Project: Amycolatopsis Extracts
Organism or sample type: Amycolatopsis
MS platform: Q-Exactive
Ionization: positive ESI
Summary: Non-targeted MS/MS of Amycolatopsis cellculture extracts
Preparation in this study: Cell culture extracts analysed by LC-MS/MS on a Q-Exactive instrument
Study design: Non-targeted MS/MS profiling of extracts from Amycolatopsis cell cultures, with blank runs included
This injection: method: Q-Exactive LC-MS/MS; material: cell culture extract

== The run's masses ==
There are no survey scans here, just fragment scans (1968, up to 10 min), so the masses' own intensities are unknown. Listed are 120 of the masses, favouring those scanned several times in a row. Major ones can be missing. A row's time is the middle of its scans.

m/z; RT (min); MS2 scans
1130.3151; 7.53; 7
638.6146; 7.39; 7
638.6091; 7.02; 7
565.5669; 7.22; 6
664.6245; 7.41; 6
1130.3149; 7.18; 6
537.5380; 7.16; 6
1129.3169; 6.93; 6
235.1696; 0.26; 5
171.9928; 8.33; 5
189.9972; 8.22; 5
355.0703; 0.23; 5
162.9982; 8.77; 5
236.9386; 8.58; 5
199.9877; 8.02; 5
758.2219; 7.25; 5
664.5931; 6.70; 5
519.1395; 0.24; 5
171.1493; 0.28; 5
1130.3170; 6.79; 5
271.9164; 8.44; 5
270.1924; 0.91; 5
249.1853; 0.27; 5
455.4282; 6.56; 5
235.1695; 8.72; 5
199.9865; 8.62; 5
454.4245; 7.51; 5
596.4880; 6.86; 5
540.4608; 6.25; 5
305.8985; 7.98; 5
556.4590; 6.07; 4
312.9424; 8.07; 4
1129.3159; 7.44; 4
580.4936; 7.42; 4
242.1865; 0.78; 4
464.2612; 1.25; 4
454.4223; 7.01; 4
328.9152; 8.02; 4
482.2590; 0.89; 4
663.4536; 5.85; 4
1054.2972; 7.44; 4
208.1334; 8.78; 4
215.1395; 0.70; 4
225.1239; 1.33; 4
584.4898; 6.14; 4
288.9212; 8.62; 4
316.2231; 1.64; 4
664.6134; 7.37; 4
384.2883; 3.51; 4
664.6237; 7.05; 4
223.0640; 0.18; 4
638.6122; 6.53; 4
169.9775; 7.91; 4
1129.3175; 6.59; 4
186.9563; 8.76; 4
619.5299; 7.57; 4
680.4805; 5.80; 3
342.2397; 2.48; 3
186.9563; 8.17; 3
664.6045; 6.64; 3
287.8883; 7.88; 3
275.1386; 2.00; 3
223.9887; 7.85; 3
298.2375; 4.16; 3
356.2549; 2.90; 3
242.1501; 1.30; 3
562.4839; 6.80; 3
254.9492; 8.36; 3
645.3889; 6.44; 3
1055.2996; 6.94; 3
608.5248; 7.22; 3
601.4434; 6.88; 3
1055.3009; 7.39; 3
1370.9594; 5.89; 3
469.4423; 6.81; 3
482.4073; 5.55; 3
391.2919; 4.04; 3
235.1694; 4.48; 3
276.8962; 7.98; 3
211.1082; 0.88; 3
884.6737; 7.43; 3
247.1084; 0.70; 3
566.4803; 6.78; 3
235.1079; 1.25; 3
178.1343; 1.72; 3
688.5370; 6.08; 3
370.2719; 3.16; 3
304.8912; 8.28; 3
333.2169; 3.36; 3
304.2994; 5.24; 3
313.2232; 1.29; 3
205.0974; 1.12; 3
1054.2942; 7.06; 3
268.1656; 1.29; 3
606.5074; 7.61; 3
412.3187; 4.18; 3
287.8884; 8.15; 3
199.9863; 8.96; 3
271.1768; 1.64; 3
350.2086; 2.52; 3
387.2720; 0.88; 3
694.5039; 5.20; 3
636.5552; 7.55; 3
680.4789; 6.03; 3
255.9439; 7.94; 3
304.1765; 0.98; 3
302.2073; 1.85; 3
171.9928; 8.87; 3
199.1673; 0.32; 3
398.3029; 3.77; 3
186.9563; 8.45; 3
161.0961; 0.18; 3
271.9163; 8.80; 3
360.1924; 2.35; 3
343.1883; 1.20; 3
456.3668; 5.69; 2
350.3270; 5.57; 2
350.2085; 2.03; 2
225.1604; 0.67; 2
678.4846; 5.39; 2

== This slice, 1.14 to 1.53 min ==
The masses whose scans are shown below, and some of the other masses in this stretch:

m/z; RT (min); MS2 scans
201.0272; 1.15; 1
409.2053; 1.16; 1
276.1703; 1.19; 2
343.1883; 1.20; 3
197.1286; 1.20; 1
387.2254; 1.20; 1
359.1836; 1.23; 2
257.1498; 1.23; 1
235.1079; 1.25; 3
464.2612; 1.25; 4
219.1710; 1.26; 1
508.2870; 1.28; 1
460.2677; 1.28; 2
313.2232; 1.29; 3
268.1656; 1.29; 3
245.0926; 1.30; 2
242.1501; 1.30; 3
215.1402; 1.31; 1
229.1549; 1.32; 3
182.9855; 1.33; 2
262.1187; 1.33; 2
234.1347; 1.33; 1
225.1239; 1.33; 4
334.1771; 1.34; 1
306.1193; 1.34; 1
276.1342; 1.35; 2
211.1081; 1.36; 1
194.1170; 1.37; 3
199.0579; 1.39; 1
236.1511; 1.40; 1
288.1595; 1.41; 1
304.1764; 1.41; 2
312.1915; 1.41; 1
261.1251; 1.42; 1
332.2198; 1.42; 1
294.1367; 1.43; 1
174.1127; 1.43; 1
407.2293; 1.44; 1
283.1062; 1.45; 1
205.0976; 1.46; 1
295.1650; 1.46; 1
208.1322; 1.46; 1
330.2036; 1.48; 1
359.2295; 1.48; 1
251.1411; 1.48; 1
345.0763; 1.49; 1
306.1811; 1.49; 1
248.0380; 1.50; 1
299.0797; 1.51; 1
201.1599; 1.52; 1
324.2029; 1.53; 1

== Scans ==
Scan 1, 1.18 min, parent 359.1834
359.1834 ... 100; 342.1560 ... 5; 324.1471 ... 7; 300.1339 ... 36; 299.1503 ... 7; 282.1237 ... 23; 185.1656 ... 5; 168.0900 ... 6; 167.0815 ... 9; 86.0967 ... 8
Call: C17H23N6O3+; most likely C17H22N6O3 as [M+H]+. No structure assigned. Confidence 0.98.
Structure candidates for C17H22N6O3 [M+H]+, most likely first:
0.49 NC(N)=NCCCC1NC(=O)C2CC3(O)c4ccccc4NC3N2C1=O
0.51 something else
Peaks:
359.1834 C17H23N6O3+ (precursor)
342.1560 C17H20N5O3+
324.1471 C17H18N5O2+
300.1339 C16H18N3O3+
299.1503 C16H19N4O2+
282.1237 C16H16N3O2+
168.0900 C8H12N2O2+•
167.0815 C8H11N2O2+
86.0967 C5H12N+

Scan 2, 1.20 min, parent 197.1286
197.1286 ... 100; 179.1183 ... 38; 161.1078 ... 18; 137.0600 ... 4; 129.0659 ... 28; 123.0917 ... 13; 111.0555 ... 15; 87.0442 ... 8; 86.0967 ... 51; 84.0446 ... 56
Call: Ion formula C10H17N2O2+; adduct and structure open. Confidence 0.99.
Peaks:
197.1286 C10H17N2O2+ (precursor)
179.1183 C10H15N2O+
161.1078 C10H13N2+
137.0600 C8H9O2+
129.0659 C5H9N2O2+
123.0917 C7H11N2+
111.0555 C5H7N2O+
87.0442 C4H7O2+
86.0967 C5H12N+
84.0446 C4H6NO+

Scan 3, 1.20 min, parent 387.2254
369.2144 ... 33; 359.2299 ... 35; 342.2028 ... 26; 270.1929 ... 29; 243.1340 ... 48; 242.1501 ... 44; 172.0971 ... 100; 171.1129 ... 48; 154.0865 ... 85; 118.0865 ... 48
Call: C17H31N4O6+; most likely C17H30N4O6 as [M+H]+. No structure assigned. Confidence 0.87.
Peaks:
369.2144 C17H29N4O5+
359.2299 C16H31N4O5+
342.2028 C16H28N3O5+
243.1340 C11H19N2O4+
242.1501 C11H20N3O3+
172.0971 C8H14NO3+
171.1129 C8H15N2O2+
154.0865 C8H12NO2+
118.0865 C5H12NO2+

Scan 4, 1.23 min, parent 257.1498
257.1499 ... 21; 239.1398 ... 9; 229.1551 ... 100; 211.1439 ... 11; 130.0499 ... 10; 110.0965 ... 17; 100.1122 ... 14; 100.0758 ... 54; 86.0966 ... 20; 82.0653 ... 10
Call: Ion formula C12H21N2O4+; adduct and structure open. Confidence 0.98.
Peaks:
257.1499 C12H21N2O4+ (precursor)
239.1398 C12H19N2O3+
229.1551 C11H21N2O3+
211.1439 C11H19N2O2+
130.0499 C5H8NO3+
110.0965 C7H12N+
100.1122 C6H14N+
100.0758 C5H10NO+
86.0966 C5H12N+
82.0653 C5H8N+

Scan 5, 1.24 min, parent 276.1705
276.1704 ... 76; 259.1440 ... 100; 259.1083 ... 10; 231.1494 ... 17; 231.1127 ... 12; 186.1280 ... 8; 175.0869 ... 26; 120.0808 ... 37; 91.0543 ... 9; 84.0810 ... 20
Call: Tentatively 3-(4-aminobutyl)-6-benzylpiperazine-2,5-dione, NCCCCC1NC(=O)C(Cc2ccccc2)NC1=O or a related isomer (C15H21N3O2, [M+H]+). Confidence 0.53.
Peaks:
276.1704 C15H22N3O2+ (precursor)
259.1440 C15H19N2O2+
231.1494 C14H19N2O+
231.1127 C13H15N2O2+
186.1280 C13H16N+
175.0869 C10H11N2O+
120.0808 C8H10N+
91.0543 C7H7+
84.0810 C5H10N+

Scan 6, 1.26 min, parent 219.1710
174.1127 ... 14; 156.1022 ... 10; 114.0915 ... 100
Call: C10H23N2O3+; most likely C10H22N2O3 as [M+H]+. No structure assigned. Confidence 0.83.
Structure candidates, most likely first:
0.07 6-(butanoylamino)hexanoic acid, CCCC(=O)NCCCCCC(=O)O as [M+NH4]+
0.04 1,4,10-trioxa-7,13-diazacyclopentadecane, C1COCCNCCOCCOCCN1 as [M+H]+
0.04 6-(2-methylpropanoylamino)hexanoic acid, CC(C)C(=O)NCCCCCC(=O)O as [M+NH4]+
0.85 something else
Peaks:
174.1127 C8H16NO3+
156.1022 C8H14NO2+
114.0915 C6H12NO+

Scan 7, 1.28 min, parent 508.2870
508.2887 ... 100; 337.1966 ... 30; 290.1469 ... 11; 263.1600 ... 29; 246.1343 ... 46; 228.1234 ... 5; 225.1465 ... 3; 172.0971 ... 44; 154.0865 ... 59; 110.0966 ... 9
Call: Low-mass fragments fit 172.0971 C8H14NO3+, 154.0865 C8H12NO2+, 110.0966 C7H12N+. Formula candidates: C22H42N3O10+ 0.40. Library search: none.

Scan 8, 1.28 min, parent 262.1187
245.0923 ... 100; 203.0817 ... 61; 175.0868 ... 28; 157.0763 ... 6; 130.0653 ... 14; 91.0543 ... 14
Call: Ion formula C13H16N3O3+; adduct and structure open. Confidence 1.00.
Peaks:
245.0923 C13H13N2O3+
203.0817 C11H11N2O2+
175.0868 C10H11N2O+
157.0763 C10H9N2+
130.0653 C9H8N+
91.0543 C7H7+

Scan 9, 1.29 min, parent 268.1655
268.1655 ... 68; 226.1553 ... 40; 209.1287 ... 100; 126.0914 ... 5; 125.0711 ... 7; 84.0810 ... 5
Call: Ion formula C13H22N3O3+; adduct and structure open. Confidence 1.00.
Peaks:
268.1655 C13H22N3O3+ (precursor)
226.1553 C11H20N3O2+
209.1287 C11H17N2O2+
126.0914 C7H12NO+
125.0711 C6H9N2O+
84.0810 C5H10N+

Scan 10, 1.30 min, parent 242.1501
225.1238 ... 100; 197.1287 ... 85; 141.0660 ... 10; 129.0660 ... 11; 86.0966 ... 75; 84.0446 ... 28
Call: Tentatively CC(C)CC1NC(=O)C(CCC(N)=O)NC1=O or a related isomer (C11H19N3O3, [M+H]+). Confidence 0.64.
Peaks:
225.1238 C11H17N2O3+
197.1287 C10H17N2O2+
141.0660 C6H9N2O2+
129.0660 C5H9N2O2+
86.0966 C5H12N+
84.0446 C4H6NO+

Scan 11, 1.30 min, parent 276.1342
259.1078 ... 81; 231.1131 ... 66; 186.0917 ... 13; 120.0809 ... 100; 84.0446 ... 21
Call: Ion formula C14H18N3O3+; adduct and structure open. Confidence 1.00.
Peaks:
259.1078 C14H15N2O3+
231.1131 C13H15N2O2+
186.0917 C12H12NO+
120.0809 C8H10N+
84.0446 C4H6NO+

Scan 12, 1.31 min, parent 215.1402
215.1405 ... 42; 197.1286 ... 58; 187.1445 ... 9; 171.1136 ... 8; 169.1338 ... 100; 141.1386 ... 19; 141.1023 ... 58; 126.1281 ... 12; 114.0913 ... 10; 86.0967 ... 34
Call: C10H19N2O3+; most likely C10H18N2O3 as [M+H]+. No structure assigned. Confidence 0.95.
Structure candidates for C10H18N2O3 [M+H]+, most likely first:
0.19 CC(C)CC1NC(=O)C(C(C)O)NC1=O
0.10 3-butan-2-yl-6-(1-hydroxyethyl)piperazine-2,5-dione, CCC(C)C1NC(=O)C(C(C)O)NC1=O (in silico)
0.03 CC(C)CC1NC(C(C)C(=O)O)NC1=O
0.68 something else
Peaks:
215.1405 C10H19N2O3+ (precursor)
197.1286 C10H17N2O2+
187.1445 C9H19N2O2+
171.1136 C8H15N2O2+
169.1338 C9H17N2O+
141.1386 C8H17N2+
141.1023 C7H13N2O+
126.1281 C8H16N+
114.0913 C6H12NO+
86.0967 C5H12N+

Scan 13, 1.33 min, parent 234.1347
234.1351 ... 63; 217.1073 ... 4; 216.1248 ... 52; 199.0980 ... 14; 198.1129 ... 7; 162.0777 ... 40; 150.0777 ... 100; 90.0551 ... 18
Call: C11H16N5O+; most likely C11H15N5O as [M+H]+. No structure assigned. Confidence 0.94.
Peaks:
234.1351 C11H16N5O+ (precursor)
216.1248 C11H14N5+
199.0980 C11H11N4+
162.0777 C7H8N5+
150.0777 C6H8N5+

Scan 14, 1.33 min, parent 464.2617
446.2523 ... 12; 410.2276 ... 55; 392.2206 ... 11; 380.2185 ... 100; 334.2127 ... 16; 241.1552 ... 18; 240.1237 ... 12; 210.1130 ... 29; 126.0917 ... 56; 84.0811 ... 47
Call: C20H38N3O9+; most likely C20H37N3O9 as [M+H]+. No structure assigned. Confidence 0.81.
Peaks:
446.2523 C20H36N3O8+
410.2276 C20H32N3O6+
380.2185 C19H30N3O5+
334.2127 C18H28N3O3+
241.1552 C12H21N2O3+
240.1237 C12H18NO4+
210.1130 C11H16NO3+
126.0917 C7H12NO+
84.0811 C5H10N+

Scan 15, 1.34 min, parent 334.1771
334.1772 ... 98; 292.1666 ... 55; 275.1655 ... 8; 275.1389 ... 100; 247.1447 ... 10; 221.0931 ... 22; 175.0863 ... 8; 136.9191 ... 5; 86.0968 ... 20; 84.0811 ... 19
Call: C17H24N3O4+; most likely C17H23N3O4 as [M+H]+. No structure assigned. Confidence 0.90. Likely class: Carboxylic acids and derivatives.
Peaks:
334.1772 C17H24N3O4+ (precursor)
292.1666 C15H22N3O3+
275.1389 C15H19N2O3+
247.1447 C14H19N2O2+
221.0931 C11H13N2O3+
175.0863 C10H11N2O+
86.0968 C5H12N+
84.0811 C5H10N+

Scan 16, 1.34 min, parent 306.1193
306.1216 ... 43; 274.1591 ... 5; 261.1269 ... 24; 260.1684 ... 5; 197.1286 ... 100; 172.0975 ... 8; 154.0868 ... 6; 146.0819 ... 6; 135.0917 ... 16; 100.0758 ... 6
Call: Low-mass fragments fit 172.0975 C8H14NO3+, 154.0868 C8H12NO2+, 146.0819 C6H12NO3+, 135.0917 C8H11N2+, 100.0758 C5H10NO+. No formula scored well. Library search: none.

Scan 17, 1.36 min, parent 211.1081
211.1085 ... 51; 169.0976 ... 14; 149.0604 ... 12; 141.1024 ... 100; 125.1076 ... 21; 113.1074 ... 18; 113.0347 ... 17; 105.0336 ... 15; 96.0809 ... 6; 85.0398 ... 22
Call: Ion formula C10H15N2O3+; adduct and structure open. Possibly formed in the source. Confidence 0.94.
Peaks:
211.1085 C10H15N2O3+ (precursor)
169.0976 C8H13N2O2+
149.0604 C9H9O2+
141.1024 C7H13N2O+
125.1076 C7H13N2+
113.1074 C6H13N2+
113.0347 C4H5N2O2+
105.0336 C7H5O+
96.0809 C6H10N+
85.0398 C3H5N2O+

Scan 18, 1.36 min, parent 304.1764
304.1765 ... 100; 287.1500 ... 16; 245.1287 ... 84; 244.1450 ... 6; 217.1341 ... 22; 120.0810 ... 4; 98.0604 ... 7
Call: Likely N=C(N)NCCCC1NC(=O)C(Cc2ccccc2)NC1=O or a close isomer (C15H21N5O2, [M+H]+). Confidence 0.74.
Peaks:
304.1765 C15H22N5O2+ (precursor)
287.1500 C15H19N4O2+
245.1287 C14H17N2O2+
244.1450 C14H18N3O+
217.1341 C13H17N2O+
120.0810 C8H10N+
98.0604 C5H8NO+

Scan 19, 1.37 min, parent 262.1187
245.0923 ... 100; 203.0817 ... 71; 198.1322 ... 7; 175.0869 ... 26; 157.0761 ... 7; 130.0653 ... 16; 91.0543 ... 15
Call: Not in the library, but it fragments like a known compound (O=C(O)CNCc1c[nH]c2ccccc12) offset by +57.0215 = +C2H3NO. 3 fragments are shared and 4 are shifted. Formula C13H15N3O3, [M+H]+. The formula is firmer than the structure.
Peaks:
245.0923 C13H13N2O3+
203.0817 C11H11N2O2+
175.0869 C10H11N2O+
130.0653 C9H8N+

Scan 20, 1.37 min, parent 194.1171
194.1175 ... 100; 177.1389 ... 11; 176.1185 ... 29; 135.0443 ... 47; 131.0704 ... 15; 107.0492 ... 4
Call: Best ion formula, uncertain: C11H16NO2+.

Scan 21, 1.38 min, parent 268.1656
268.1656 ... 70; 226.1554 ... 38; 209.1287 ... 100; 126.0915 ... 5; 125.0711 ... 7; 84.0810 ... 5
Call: Ion formula C13H22N3O3+; adduct and structure open. Confidence 1.00.
Peaks:
268.1656 C13H22N3O3+ (precursor)
226.1554 C11H20N3O2+
209.1287 C11H17N2O2+
126.0915 C7H12NO+
125.0711 C6H9N2O+
84.0810 C5H10N+

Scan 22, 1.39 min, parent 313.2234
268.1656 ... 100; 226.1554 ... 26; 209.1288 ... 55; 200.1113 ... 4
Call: Precursor loses C2H7N to 268.1656. Formula candidates: C15H29N4O3+ 0.70. If right, neutral C15H28N4O3, [M+H]+. Under C15H29N4O3+: peaks explained: 268.1656 C13H22N3O3+, 226.1554 C11H20N3O2+, 209.1288 C11H17N2O2+. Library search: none.

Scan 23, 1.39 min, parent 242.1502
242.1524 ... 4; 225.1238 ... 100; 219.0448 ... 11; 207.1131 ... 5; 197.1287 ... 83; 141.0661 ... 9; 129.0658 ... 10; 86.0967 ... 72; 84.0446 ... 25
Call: Tentatively CC(C)CC1NC(=O)C(CCC(N)=O)NC1=O or a related isomer (C11H19N3O3, [M+H]+). Confidence 0.64. Likely class: Carboxylic acids and derivatives.
Peaks:
242.1524 C11H20N3O3+ (precursor)
225.1238 C11H17N2O3+
207.1131 C11H15N2O2+
197.1287 C10H17N2O2+
141.0661 C6H9N2O2+
129.0658 C5H9N2O2+
86.0967 C5H12N+
84.0446 C4H6NO+

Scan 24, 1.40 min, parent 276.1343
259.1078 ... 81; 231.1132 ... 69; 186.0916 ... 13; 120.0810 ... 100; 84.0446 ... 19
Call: Ion formula C14H18N3O3+; adduct and structure open. Confidence 1.00.
Peaks:
259.1078 C14H15N2O3+
231.1132 C13H15N2O2+
186.0916 C12H12NO+
120.0810 C8H10N+
84.0446 C4H6NO+

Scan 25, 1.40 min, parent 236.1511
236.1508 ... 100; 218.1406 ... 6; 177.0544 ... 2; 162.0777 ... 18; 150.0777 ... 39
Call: C11H18N5O+; most likely C11H17N5O as [M+H]+. No structure assigned. Confidence 0.98.
Structure candidates for C11H17N5O [M+H]+, most likely first:
0.08 5-[(9-methylpurin-6-yl)amino]pentan-1-ol, Cn1cnc2c(NCCCCCO)ncnc21
0.03 CC(CO)CCN(C)c1nc[nH]c2ncnc1-2 (in silico)
0.89 something else
Peaks:
236.1508 C11H18N5O+ (precursor)
218.1406 C11H16N5+
162.0777 C7H8N5+
150.0777 C6H8N5+

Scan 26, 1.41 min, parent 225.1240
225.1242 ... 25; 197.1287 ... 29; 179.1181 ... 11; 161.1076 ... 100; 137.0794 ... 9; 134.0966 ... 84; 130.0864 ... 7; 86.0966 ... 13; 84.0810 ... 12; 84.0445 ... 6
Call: Elutes with scan 10, and the two masses fit one molecule, C11H19N3O3, as [M+H]+ there and [M+H-NH3]+ here. So this ion is probably C11H17N2O3+.
Peaks:
225.1242 C11H17N2O3+ (precursor)
197.1287 C10H17N2O2+
179.1181 C10H15N2O+
161.1076 C10H13N2+
134.0966 C9H12N+
130.0864 C6H12NO2+
86.0966 C5H12N+
84.0810 C5H10N+
84.0445 C4H6NO+

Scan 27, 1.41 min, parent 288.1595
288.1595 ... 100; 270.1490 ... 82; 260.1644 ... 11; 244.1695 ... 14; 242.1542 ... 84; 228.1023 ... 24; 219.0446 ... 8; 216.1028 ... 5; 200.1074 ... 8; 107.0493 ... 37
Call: C17H22NO3+; most likely C17H21NO3 as [M+H]+. No structure assigned. Confidence 0.85.
Structure candidates for C17H21NO3 [M+H]+, most likely first:
0.12 Ritodrine, CC(NCCc1ccc(O)cc1)C(O)c1ccc(O)cc1
0.88 something else
Peaks:
288.1595 C17H22NO3+ (precursor)
270.1490 C17H20NO2+
260.1644 C16H22NO2+
244.1695 C16H22NO+
242.1542 C16H20NO+
228.1023 C14H14NO2+
216.1028 C13H14NO2+
200.1074 C13H14NO+
107.0493 C7H7O+

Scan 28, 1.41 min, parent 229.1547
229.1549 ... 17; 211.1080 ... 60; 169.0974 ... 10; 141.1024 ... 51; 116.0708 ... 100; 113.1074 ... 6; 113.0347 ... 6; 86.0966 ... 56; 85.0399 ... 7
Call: C11H21N2O3+; most likely C11H20N2O3 as [M+H]+. No structure assigned. Confidence 0.94.
Peaks:
229.1549 C11H21N2O3+ (precursor)
169.0974 C8H13N2O2+
141.1024 C7H13N2O+
116.0708 C5H10NO2+
113.1074 C6H13N2+
113.0347 C4H5N2O2+
86.0966 C5H12N+
85.0399 C3H5N2O+

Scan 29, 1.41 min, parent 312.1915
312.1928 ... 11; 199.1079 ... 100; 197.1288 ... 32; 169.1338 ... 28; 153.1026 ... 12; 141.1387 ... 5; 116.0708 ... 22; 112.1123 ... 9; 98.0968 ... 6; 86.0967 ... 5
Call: C15H26N3O4+; most likely C15H25N3O4 as [M+H]+. No structure assigned. Confidence 0.87.
Structure candidates for C15H25N3O4 [M+H]+, most likely first:
0.14 CC(C)CC1NC(C)N(CC(=O)N2CCCC2C(=O)O)C1=O (in silico)
0.03 CC=C(NC(=O)C(N)CC(C)C)C(=O)N1CCCC1C(=O)O (in silico)
0.83 something else
Peaks:
312.1928 C15H26N3O4+ (precursor)
199.1079 C9H15N2O3+
197.1288 C10H17N2O2+
169.1338 C9H17N2O+
153.1026 C8H13N2O+
141.1387 C8H17N2+
116.0708 C5H10NO2+
112.1123 C7H14N+
98.0968 C6H12N+
86.0967 C5H12N+

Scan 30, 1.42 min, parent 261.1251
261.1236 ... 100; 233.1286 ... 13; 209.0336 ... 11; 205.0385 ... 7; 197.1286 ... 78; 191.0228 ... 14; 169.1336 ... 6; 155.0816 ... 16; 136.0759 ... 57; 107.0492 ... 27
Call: Ion formula C14H17N2O3+; adduct and structure open. Confidence 0.99.
Peaks:
261.1236 C14H17N2O3+ (precursor)
233.1286 C13H17N2O2+
155.0816 C7H11N2O2+
136.0759 C8H10NO+
107.0492 C7H7O+

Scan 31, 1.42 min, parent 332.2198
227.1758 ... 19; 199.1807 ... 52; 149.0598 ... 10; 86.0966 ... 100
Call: C15H30N3O5+; most likely C15H29N3O5 as [M+H]+. No structure assigned. Confidence 0.99.
Peaks:
227.1758 C12H23N2O2+
199.1807 C11H23N2O+
149.0598 C9H9O2+
86.0966 C5H12N+

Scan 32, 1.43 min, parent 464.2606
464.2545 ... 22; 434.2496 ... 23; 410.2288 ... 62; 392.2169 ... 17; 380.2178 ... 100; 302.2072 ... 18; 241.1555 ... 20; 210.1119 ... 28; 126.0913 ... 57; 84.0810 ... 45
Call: C20H38N3O9+; most likely C20H37N3O9 as [M+H]+. No structure assigned. Confidence 0.80.
Peaks:
434.2496 C19H36N3O8+
410.2288 C20H32N3O6+
392.2169 C20H30N3O5+
380.2178 C19H30N3O5+
302.2072 C14H28N3O4+
241.1555 C12H21N2O3+
210.1119 C11H16NO3+
126.0913 C7H12NO+
84.0810 C5H10N+

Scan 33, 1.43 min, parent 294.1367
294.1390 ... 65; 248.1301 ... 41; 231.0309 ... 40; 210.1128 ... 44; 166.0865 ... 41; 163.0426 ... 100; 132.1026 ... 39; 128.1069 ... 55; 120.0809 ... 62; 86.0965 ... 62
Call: Precursor loses CH2O2 to 248.1301. Formula candidates: C12H24NO5S+ 0.82. If right, neutral C12H23NO5S, [M+H]+. Under C12H24NO5S+: peaks explained: 210.1128 C11H16NO3+, 166.0865 C9H12NO2+, 163.0426 C6H11O3S+, 132.1026 C6H14NO2+, 128.1069 C7H14NO+, 120.0809 C8H10N+, 86.0965 C5H12N+. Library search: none.

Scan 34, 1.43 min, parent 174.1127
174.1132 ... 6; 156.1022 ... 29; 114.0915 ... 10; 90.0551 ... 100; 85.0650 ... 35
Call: Ion formula C8H16NO3+; adduct and structure open. Confidence 1.00.
Peaks:
174.1132 C8H16NO3+ (precursor)
156.1022 C8H14NO2+
114.0915 C6H12NO+
90.0551 C3H8NO2+
85.0650 C5H9O+

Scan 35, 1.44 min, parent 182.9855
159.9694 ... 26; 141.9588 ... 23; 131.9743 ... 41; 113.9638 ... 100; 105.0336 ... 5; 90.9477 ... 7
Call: Likely inorganic or metal-containing ion. Confidence 0.80.

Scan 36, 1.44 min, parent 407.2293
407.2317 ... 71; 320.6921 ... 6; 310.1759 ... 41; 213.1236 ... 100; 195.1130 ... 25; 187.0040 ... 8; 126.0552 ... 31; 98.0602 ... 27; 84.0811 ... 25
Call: C20H31N4O5+; most likely C20H30N4O5 as [M+H]+. No structure assigned. Confidence 0.96.
Structure candidates for C20H30N4O5 [M+H]+, most likely first:
0.22 O=C(O)C1CCCN1C(=O)C1CCCN1C(=O)C1CCCN1C(=O)C1CCCN1 (in silico)
0.04 O=C(OC(=O)C1CCCN1C(=O)C1CCCN1)C1CCCN1C(=O)C1CCCN1
0.74 something else
Peaks:
407.2317 C20H31N4O5+ (precursor)
310.1759 C15H24N3O4+
213.1236 C10H17N2O3+
195.1130 C10H15N2O2+
126.0552 C6H8NO2+
98.0602 C5H8NO+
84.0811 C5H10N+

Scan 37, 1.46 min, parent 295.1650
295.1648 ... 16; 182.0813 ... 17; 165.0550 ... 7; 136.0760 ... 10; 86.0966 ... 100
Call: Tentatively H-Leu-Tyr-OH, CC(C)CC(N)C(=O)NC(Cc1ccc(O)cc1)C(=O)O or a related isomer (C15H22N2O4, [M+H]+). Confidence 0.65. Likely class: Carboxylic acids and derivatives.
Peaks:
295.1648 C15H23N2O4+ (precursor)
182.0813 C9H12NO3+
165.0550 C9H9O3+
136.0760 C8H10NO+
86.0966 C5H12N+

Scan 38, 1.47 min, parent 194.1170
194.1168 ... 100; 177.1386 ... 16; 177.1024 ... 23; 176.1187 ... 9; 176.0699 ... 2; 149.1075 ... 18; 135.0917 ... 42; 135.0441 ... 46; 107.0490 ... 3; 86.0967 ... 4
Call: Ion formula C11H16NO2+; adduct and structure open. A better scan would help confirm this.

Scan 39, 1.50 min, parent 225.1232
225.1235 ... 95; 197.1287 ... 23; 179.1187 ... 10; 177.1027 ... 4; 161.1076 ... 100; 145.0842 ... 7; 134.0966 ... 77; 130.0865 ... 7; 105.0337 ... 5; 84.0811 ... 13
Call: Elutes with scan 10, and together they fit one molecule, C11H19N3O3, as [M+H]+ there and [M+H-NH3]+ here. Going by this scan only: Tentatively 2-amino-6-(2-formylpyrrol-1-yl)hexanoic acid, NC(CCCCn1cccc1C=O)C(=O)O (C11H16N2O3, [M+H]+). Confidence 0.53.
Structure candidates for C11H16N2O3 [M+H]+, most likely first:
0.53 2-amino-6-(2-formylpyrrol-1-yl)hexanoic acid, NC(CCCCn1cccc1C=O)C(=O)O
0.47 something else
Peaks:
225.1235 C11H17N2O3+ (precursor)
197.1287 C10H17N2O2+
179.1187 C10H15N2O+
177.1027 C10H13N2O+
161.1076 C10H13N2+
134.0966 C9H12N+
130.0865 C6H12NO2+
105.0337 C7H5O+
84.0811 C5H10N+

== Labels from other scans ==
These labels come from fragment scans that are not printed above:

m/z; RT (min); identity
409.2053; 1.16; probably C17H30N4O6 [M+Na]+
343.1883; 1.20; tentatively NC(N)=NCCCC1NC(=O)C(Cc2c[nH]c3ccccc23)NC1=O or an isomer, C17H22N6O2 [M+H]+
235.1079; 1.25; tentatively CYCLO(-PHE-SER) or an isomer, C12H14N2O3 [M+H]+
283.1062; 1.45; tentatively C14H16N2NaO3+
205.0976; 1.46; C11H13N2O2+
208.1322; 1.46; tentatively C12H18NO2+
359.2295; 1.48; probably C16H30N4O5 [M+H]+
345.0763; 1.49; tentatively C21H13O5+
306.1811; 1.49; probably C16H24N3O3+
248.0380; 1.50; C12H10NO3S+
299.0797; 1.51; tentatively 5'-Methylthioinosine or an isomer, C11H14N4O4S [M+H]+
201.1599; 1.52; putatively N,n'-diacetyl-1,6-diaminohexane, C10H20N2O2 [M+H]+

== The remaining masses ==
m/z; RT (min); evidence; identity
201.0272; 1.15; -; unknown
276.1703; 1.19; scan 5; tentatively 3-(4-aminobutyl)-6-benzylpiperazine-2,5-dione or an isomer, C15H21N3O2 [M+H]+
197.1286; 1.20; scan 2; C10H17N2O2+
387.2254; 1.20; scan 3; probably C17H30N4O6 [M+H]+
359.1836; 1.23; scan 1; probably C17H22N6O3 [M+H]+
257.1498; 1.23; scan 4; C12H21N2O4+
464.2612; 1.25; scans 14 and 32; probably C20H37N3O9 [M+H]+
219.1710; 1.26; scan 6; probably C10H22N2O3 [M+H]+
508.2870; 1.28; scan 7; unknown
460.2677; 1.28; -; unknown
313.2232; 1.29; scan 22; unknown
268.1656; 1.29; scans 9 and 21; C13H22N3O3+
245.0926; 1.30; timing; probably [M+H-NH3]+ of the molecule that gives 262.1187 (C13H15N3O3)
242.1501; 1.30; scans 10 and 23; tentatively CC(C)CC1NC(=O)C(CCC(N)=O)NC1=O or an isomer, C11H19N3O3 [M+H]+
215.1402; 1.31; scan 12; probably C10H18N2O3 [M+H]+
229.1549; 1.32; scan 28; probably C11H20N2O3 [M+H]+
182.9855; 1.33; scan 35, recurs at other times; probably an inorganic or metal-containing ion (perhaps background, or a peak's tail)
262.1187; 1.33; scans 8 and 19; probably C13H15N3O3 [M+H]+
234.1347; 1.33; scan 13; probably C11H15N5O [M+H]+
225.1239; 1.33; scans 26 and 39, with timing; tentatively 2-amino-6-(2-formylpyrrol-1-yl)hexanoic acid, C11H16N2O3 [M+H]+, though it may just be [M+H-NH3]+ of the molecule that gives 242.1501 (tentatively CC(C)CC1NC(=O)C(CCC(N)=O)NC1=O or an isomer)
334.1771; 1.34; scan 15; probably C17H23N3O4 [M+H]+
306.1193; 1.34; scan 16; unknown
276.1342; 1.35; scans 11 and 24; C14H18N3O3+
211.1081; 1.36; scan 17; C10H15N2O3+
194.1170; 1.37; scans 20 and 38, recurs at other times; tentatively C11H16NO2+ (perhaps background, or a peak's tail)
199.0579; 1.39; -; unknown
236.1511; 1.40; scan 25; probably C11H17N5O [M+H]+
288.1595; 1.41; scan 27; probably C17H21NO3 [M+H]+
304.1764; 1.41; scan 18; likely N=C(N)NCCCC1NC(=O)C(Cc2ccccc2)NC1=O or an isomer, C15H21N5O2 [M+H]+
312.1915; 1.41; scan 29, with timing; probably [M+NH4]+ of the molecule that gives 295.1650 (tentatively H-Leu-Tyr-OH or an isomer)
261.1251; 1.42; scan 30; C14H17N2O3+
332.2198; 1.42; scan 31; probably C15H29N3O5 [M+H]+
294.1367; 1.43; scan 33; unknown
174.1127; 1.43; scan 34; C8H16NO3+
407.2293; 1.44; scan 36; probably C20H30N4O5 [M+H]+
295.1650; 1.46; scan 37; tentatively H-Leu-Tyr-OH or an isomer, C15H22N2O4 [M+H]+
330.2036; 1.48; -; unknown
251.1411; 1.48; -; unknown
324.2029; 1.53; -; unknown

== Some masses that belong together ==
- At 1.33 min, 2 masses probably come from one molecule, C13H15N3O3: 262.1187 [M+H]+ and 245.0926 [M+H-NH3]+.
- At 1.46 min, 2 masses probably come from one molecule, tentatively H-Leu-Tyr-OH or an isomer (C15H22N2O4): 295.1650 [M+H]+ and 312.1915 [M+NH4]+.